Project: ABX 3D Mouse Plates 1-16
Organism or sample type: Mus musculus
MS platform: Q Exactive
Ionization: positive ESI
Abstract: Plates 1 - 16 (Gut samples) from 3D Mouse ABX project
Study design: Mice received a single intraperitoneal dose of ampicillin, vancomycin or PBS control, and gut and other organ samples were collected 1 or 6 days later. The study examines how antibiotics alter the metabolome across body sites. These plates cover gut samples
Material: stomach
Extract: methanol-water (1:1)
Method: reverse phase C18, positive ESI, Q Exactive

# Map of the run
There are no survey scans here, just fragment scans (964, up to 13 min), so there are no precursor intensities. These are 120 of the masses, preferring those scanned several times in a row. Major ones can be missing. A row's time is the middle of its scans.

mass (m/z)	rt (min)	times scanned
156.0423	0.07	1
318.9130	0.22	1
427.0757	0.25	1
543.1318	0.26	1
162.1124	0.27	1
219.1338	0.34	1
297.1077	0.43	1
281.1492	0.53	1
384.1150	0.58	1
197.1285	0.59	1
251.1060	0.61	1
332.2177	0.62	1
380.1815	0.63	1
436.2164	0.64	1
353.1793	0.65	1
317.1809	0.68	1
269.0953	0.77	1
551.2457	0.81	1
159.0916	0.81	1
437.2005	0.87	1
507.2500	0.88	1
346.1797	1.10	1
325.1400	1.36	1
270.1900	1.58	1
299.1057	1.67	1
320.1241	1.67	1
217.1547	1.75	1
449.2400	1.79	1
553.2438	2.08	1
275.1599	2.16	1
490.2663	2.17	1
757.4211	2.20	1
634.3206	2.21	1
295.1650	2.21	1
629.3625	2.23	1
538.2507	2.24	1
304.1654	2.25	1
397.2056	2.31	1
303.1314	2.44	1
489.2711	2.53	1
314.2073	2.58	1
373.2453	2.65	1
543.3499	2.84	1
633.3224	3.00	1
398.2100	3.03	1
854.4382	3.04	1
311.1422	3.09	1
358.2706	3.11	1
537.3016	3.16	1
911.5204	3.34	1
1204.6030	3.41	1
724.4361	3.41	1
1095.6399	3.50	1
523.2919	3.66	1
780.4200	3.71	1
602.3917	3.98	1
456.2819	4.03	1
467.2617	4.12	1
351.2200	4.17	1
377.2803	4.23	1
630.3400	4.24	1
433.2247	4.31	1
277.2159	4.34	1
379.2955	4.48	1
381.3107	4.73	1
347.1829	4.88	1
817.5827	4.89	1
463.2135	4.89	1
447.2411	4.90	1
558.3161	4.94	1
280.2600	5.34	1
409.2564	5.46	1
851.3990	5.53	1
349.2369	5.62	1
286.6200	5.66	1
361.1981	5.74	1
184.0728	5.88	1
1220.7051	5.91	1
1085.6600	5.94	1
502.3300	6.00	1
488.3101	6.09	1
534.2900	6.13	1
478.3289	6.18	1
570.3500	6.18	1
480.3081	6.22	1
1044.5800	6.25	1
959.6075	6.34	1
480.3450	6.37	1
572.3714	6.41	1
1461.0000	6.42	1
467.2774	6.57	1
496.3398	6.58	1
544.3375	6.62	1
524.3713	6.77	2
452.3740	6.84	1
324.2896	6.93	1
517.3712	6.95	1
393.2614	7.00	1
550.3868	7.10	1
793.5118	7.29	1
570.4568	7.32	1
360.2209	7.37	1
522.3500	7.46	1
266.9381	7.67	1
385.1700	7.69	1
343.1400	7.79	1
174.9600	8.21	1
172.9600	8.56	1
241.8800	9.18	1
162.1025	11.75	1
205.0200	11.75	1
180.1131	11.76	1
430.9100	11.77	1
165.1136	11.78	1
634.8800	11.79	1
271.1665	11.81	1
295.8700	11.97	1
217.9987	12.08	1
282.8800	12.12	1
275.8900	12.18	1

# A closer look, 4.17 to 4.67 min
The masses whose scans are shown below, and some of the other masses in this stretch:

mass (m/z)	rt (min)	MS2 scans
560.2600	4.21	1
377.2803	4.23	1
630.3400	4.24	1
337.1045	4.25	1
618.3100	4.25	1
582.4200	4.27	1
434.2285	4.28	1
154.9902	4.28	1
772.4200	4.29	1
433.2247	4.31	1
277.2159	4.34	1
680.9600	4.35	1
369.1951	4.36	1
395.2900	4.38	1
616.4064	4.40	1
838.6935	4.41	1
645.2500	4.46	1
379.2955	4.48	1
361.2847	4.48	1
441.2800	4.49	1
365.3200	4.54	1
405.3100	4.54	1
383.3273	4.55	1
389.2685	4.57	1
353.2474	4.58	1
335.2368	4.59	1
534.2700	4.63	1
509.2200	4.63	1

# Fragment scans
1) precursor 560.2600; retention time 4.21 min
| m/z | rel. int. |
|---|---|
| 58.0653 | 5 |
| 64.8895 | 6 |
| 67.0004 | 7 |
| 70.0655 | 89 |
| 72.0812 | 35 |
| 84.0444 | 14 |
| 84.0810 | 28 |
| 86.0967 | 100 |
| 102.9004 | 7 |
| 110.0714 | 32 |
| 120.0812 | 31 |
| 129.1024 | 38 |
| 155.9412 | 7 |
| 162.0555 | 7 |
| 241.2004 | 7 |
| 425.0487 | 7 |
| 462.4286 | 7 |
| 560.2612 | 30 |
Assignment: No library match. Formula candidates: C28H38N3O9+, score 0.23. Fragments with one fitting formula: 129.1024 C6H13N2O+, 120.0812 C8H10N+, 110.0714 C5H8N3+, 86.0967 C5H12N+, 84.0810 C5H10N+, 84.0444 C4H6NO+, 72.0812 C4H10N+, 70.0655 C4H8N+.

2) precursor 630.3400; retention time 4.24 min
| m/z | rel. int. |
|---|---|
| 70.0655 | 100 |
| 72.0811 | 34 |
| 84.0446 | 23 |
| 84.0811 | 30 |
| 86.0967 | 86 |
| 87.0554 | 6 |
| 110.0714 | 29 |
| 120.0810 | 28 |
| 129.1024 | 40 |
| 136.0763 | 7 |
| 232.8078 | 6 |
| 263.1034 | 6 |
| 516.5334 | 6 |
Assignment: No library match. Formula: undetermined. Fragments with one fitting formula: 136.0763 C8H10NO+, 129.1024 C6H13N2O+, 120.0810 C8H10N+, 110.0714 C5H8N3+, 87.0554 C3H7N2O+, 86.0967 C5H12N+, 84.0811 C5H10N+, 84.0446 C4H6NO+, 72.0811 C4H10N+, 70.0655 C4H8N+.

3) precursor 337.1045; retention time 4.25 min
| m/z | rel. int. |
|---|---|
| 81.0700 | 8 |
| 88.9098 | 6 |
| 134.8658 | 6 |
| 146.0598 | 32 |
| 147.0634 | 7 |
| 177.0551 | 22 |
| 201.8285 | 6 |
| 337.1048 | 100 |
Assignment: Best ion formula, uncertain: C18H18NaO5+. This scan alone may not settle the call.

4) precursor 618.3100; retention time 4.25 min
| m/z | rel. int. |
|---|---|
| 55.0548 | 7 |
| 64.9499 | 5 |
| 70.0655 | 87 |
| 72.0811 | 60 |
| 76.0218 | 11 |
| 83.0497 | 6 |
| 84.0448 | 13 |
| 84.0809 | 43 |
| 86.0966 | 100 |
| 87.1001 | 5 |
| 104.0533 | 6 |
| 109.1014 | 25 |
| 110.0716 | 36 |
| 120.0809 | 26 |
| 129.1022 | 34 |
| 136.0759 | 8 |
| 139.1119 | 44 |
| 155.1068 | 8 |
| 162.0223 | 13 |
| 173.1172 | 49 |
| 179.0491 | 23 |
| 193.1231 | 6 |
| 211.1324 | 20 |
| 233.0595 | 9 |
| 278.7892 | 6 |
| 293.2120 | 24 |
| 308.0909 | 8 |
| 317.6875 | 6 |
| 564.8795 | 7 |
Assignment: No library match. Formula: undetermined. Fragments with one fitting formula: 173.1172 C9H17O3+, 155.1068 C9H15O2+, 139.1119 C9H15O+, 136.0759 C8H10NO+, 129.1022 C6H13N2O+, 120.0809 C8H10N+, 110.0716 C5H8N3+, 109.1014 C8H13+, 86.0966 C5H12N+, 84.0809 C5H10N+, 84.0448 C4H6NO+, 83.0497 C5H7O+, 72.0811 C4H10N+, 70.0655 C4H8N+, 55.0548 C4H7+.

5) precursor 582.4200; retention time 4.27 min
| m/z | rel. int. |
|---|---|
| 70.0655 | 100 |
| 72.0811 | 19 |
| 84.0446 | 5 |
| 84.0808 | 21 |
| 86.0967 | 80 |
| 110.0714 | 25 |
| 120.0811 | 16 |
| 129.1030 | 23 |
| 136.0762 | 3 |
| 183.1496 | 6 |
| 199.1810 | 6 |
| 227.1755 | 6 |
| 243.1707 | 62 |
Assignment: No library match. Formula: undetermined. Fragments with one fitting formula: 129.1030 C6H13N2O+, 120.0811 C8H10N+, 110.0714 C5H8N3+, 86.0967 C5H12N+, 84.0808 C5H10N+, 84.0446 C4H6NO+, 72.0811 C4H10N+, 70.0655 C4H8N+.

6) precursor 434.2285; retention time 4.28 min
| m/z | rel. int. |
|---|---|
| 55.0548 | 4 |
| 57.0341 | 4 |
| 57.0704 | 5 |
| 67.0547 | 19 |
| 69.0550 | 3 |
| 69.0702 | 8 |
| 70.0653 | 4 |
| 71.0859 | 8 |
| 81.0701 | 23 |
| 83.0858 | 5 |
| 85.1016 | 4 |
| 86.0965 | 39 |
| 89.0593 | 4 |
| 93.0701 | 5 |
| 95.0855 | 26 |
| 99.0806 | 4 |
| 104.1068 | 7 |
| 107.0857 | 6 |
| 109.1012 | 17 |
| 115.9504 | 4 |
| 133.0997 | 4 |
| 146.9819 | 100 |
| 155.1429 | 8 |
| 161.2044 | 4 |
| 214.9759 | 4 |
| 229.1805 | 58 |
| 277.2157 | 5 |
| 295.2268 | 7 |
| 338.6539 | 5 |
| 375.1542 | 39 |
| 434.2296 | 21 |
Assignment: Likely the lipid LPC 10:0 (C18H38NO7P, [M+Na]+). (p = 0.80).
Peaks: 434.2296 C18H38NNaO7P+ precursor; 375.1542 C15H29NaO7P+ (loss of C3H9N); 229.1805 C13H25O3+; 155.1429 C10H19O+; 146.9819 C2H5NaO4P+; 109.1012 C8H13+; 107.0857 C8H11+; 104.1068 C5H14NO+; 99.0806 C6H11O+; 95.0855 C7H11+; 93.0701 C7H9+; 89.0593 C4H9O2+; 86.0965 C5H12N+; 85.1016 C6H13+; 83.0858 C6H11+; 81.0701 C6H9+; 71.0859 C5H11+; 69.0702 C5H9+; 67.0547 C5H7+; 57.0704 C4H9+; 57.0341 C3H5O+

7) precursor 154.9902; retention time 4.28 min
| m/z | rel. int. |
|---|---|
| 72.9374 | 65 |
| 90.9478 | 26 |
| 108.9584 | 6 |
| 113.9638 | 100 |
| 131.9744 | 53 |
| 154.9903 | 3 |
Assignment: Likely inorganic or metal-containing ion. (p = 0.80)

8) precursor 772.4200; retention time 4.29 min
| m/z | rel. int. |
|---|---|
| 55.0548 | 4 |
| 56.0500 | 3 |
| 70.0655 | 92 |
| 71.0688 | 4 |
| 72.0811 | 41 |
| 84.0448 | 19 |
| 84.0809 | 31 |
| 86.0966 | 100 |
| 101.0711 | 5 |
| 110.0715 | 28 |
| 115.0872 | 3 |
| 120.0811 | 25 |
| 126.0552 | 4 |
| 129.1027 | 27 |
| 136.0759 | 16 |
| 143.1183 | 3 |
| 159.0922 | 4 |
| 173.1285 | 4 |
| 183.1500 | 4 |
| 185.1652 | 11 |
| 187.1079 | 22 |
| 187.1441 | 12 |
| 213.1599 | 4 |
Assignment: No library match. Formula: undetermined. Fragments with one fitting formula: 136.0759 C8H10NO+, 129.1027 C6H13N2O+, 120.0811 C8H10N+, 110.0715 C5H8N3+, 101.0711 C4H9N2O+, 86.0966 C5H12N+, 84.0809 C5H10N+, 84.0448 C4H6NO+, 72.0811 C4H10N+, 70.0655 C4H8N+.

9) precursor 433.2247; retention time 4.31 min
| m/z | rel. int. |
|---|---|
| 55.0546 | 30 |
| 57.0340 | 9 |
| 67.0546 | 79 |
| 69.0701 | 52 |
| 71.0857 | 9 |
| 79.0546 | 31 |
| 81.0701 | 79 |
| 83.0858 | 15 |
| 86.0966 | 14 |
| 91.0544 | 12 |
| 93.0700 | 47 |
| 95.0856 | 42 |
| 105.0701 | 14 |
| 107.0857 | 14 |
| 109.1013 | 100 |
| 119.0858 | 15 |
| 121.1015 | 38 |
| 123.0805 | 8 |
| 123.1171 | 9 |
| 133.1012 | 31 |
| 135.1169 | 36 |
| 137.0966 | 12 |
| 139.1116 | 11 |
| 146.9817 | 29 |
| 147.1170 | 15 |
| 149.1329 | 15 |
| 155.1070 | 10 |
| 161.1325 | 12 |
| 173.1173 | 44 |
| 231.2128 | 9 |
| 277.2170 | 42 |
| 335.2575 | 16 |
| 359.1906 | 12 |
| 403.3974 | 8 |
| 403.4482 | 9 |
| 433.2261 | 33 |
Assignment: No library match. Formula: undetermined. Fragments with one fitting formula: 173.1173 C9H17O3+, 161.1325 C12H17+, 155.1070 C9H15O2+, 149.1329 C11H17+, 147.1170 C11H15+, 137.0966 C9H13O+, 135.1169 C10H15+, 133.1012 C10H13+, 123.1171 C9H15+, 123.0805 C8H11O+, 121.1015 C9H13+, 119.0858 C9H11+, 109.1013 C8H13+, 107.0857 C8H11+, 105.0701 C8H9+, 95.0856 C7H11+, 93.0700 C7H9+, 91.0544 C7H7+, 86.0966 C5H12N+, 83.0858 C6H11+, 81.0701 C6H9+, 79.0546 C6H7+, 71.0857 C5H11+, 69.0701 C5H9+, 67.0546 C5H7+, 57.0340 C3H5O+, 55.0546 C4H7+.

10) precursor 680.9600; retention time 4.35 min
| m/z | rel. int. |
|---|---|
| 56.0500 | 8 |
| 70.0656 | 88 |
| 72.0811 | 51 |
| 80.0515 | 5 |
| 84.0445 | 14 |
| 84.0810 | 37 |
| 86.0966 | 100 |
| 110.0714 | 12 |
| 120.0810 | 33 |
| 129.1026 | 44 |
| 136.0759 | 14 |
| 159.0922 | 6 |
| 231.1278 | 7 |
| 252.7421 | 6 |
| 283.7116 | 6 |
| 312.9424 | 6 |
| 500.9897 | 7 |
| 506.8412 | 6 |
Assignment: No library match. Formula: undetermined. Fragments with one fitting formula: 159.0922 C10H11N2+, 136.0759 C8H10NO+, 129.1026 C6H13N2O+, 120.0810 C8H10N+, 110.0714 C5H8N3+, 86.0966 C5H12N+, 84.0810 C5H10N+, 84.0445 C4H6NO+, 72.0811 C4H10N+, 70.0656 C4H8N+, 56.0500 C3H6N+.

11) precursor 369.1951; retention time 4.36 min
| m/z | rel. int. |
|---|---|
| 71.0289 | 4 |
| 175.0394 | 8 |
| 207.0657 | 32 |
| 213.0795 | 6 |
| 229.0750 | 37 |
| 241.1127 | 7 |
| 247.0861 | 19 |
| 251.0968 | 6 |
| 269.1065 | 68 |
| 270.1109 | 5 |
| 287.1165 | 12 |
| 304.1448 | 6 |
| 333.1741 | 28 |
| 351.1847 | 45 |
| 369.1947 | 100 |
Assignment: Best ion formula, uncertain: C17H29N4O3S+. This scan alone may not settle the call. (p = 0.70).
Peaks: 369.1947 C17H29N4O3S+ precursor; 351.1847 C17H27N4O2S+ (loss of H2O); 333.1741 C17H25N4OS+ (loss of 2 H2O); 287.1165 C11H19N4O3S+ (loss of C6H10); 269.1065 C11H17N4O2S+; 251.0968 C11H15N4OS+; 247.0861 C8H15N4O3S+; 241.1127 C10H17N4OS+; 229.0750 C8H13N4O2S+; 175.0394 C10H7O3+

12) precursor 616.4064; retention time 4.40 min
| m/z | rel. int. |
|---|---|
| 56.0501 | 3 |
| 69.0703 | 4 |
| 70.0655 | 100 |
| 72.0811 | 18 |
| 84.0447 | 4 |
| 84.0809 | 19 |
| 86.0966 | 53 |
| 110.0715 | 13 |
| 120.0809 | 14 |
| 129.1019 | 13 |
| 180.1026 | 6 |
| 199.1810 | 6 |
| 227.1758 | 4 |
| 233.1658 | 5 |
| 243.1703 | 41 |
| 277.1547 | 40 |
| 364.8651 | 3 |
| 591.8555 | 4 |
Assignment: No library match. Formula candidates: C33H54N5O6+, score 0.15. Fragments with one fitting formula: 120.0809 C8H10N+, 110.0715 C5H8N3+, 86.0966 C5H12N+, 84.0809 C5H10N+, 72.0811 C4H10N+, 70.0655 C4H8N+.

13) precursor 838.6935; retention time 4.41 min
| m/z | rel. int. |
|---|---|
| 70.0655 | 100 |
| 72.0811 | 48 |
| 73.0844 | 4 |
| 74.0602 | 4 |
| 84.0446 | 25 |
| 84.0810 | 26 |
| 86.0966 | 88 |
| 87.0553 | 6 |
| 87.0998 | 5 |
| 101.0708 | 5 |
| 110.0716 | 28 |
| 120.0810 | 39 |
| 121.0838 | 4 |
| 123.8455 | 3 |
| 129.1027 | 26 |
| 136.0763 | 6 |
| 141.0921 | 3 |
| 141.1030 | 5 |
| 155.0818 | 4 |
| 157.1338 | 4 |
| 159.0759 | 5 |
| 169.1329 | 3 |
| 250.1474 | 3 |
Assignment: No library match. Formula: undetermined. Fragments with one fitting formula: 136.0763 C8H10NO+, 129.1027 C6H13N2O+, 120.0810 C8H10N+, 110.0716 C5H8N3+, 87.0553 C3H7N2O+, 86.0966 C5H12N+, 84.0810 C5H10N+, 84.0446 C4H6NO+, 72.0811 C4H10N+, 70.0655 C4H8N+.

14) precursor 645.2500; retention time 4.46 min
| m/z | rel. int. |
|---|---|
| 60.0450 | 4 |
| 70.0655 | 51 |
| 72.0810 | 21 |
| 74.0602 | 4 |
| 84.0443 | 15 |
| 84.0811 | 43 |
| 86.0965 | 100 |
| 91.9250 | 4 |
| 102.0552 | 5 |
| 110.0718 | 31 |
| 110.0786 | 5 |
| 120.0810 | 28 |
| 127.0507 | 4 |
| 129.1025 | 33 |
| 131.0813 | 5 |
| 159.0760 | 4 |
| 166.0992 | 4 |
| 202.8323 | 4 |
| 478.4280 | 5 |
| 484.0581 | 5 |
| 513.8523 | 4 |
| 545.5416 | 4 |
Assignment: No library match. Formula candidates: C28H41N2O15+, score 0.32. Fragments with one fitting formula: 131.0813 C5H11N2O2+, 129.1025 C6H13N2O+, 120.0810 C8H10N+, 102.0552 C4H8NO2+, 86.0965 C5H12N+, 84.0811 C5H10N+, 84.0443 C4H6NO+, 72.0810 C4H10N+, 70.0655 C4H8N+.

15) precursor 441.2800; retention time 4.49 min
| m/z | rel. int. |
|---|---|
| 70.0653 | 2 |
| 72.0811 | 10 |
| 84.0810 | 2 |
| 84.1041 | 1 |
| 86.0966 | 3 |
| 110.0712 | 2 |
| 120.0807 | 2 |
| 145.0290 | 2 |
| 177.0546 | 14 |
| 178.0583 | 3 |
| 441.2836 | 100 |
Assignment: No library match. Formula: undetermined. Fragments with one fitting formula: 120.0807 C8H10N+, 110.0712 C5H8N3+, 86.0966 C5H12N+, 84.0810 C5H10N+, 72.0811 C4H10N+, 70.0653 C4H8N+.

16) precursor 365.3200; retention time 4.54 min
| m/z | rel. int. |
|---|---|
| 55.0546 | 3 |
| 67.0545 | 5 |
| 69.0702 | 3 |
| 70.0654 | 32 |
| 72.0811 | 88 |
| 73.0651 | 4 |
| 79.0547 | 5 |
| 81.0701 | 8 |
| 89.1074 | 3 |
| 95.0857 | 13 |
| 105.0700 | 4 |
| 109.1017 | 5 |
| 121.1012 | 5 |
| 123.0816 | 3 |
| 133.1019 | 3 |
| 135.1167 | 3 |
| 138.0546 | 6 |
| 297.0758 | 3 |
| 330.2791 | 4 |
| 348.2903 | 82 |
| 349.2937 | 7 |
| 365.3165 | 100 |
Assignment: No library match. Formula: undetermined. Fragments with one fitting formula: 121.1012 C9H13+, 109.1017 C8H13+, 95.0857 C7H11+, 81.0701 C6H9+, 79.0547 C6H7+, 72.0811 C4H10N+, 70.0654 C4H8N+, 67.0545 C5H7+.

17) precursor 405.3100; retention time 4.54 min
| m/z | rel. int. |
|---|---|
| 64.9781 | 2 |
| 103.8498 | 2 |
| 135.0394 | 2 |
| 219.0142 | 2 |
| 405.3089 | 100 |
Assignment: Ion formula C22H42N2NaO3+; adduct and structure open. This ion alone may not settle the call.

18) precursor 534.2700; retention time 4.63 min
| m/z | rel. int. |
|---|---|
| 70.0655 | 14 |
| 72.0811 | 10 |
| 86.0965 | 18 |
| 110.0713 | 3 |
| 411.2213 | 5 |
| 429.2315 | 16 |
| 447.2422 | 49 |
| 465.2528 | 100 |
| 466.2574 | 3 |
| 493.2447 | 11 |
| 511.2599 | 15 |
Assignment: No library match. Formula: undetermined. Fragments with one fitting formula: 86.0965 C5H12N+, 72.0811 C4H10N+, 70.0655 C4H8N+.

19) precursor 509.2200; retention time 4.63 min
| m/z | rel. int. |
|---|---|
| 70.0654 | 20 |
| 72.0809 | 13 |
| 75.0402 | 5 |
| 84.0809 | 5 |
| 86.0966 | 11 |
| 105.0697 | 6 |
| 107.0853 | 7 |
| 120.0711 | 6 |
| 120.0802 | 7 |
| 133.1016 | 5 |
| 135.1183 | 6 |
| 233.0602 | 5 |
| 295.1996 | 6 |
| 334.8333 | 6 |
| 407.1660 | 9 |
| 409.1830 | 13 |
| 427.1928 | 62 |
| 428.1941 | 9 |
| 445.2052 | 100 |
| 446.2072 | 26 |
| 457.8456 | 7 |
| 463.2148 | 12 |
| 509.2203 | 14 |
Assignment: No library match. Formula: undetermined. Precursor loses CH2O2 to 463.2148, CH2O2 + H2O to 445.2052. Fragments with one fitting formula: 133.1016 C10H13+, 120.0802 C8H10N+, 107.0853 C8H11+, 105.0697 C8H9+, 86.0966 C5H12N+, 84.0809 C5H10N+, 72.0809 C4H10N+, 70.0654 C4H8N+.

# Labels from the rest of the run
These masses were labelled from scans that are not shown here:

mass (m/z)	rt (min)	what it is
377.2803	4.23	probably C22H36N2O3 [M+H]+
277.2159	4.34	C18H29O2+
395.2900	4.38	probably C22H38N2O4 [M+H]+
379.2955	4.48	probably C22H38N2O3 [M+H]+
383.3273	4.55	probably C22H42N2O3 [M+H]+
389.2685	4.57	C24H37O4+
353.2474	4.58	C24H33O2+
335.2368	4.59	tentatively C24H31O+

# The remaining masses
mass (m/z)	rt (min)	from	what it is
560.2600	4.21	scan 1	no label
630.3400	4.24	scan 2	no label
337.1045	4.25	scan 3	tentatively C18H18NaO5+
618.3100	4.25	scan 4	no label
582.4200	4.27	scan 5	no label
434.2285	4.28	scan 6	likely LPC 10:0, C18H38NO7P [M+Na]+
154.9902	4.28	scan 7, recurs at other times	probably an inorganic or metal-containing ion (perhaps background, or a peak's tail)
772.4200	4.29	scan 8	no label
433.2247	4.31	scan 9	no label
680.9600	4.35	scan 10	no label
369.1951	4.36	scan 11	tentatively C17H29N4O3S+
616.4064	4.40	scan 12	no label
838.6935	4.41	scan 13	no label
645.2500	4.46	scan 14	no label
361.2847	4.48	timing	probably [M+H-H2O]+ of the molecule that gives 379.2955 (C22H38N2O3)
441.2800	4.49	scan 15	no label
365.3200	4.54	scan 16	no label
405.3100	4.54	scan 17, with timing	probably [M+Na]+ of the molecule that gives 383.3273 (C22H42N2O3)
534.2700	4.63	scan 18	no label
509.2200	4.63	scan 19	no label

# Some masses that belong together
- At 4.48 min, 2 masses probably come from one molecule, C22H38N2O3: 379.2955 [M+H]+ and 361.2847 [M+H-H2O]+.
- At 4.55 min, 2 masses probably come from one molecule, C22H42N2O3: 383.3273 [M+H]+ and 405.3100 [M+Na]+.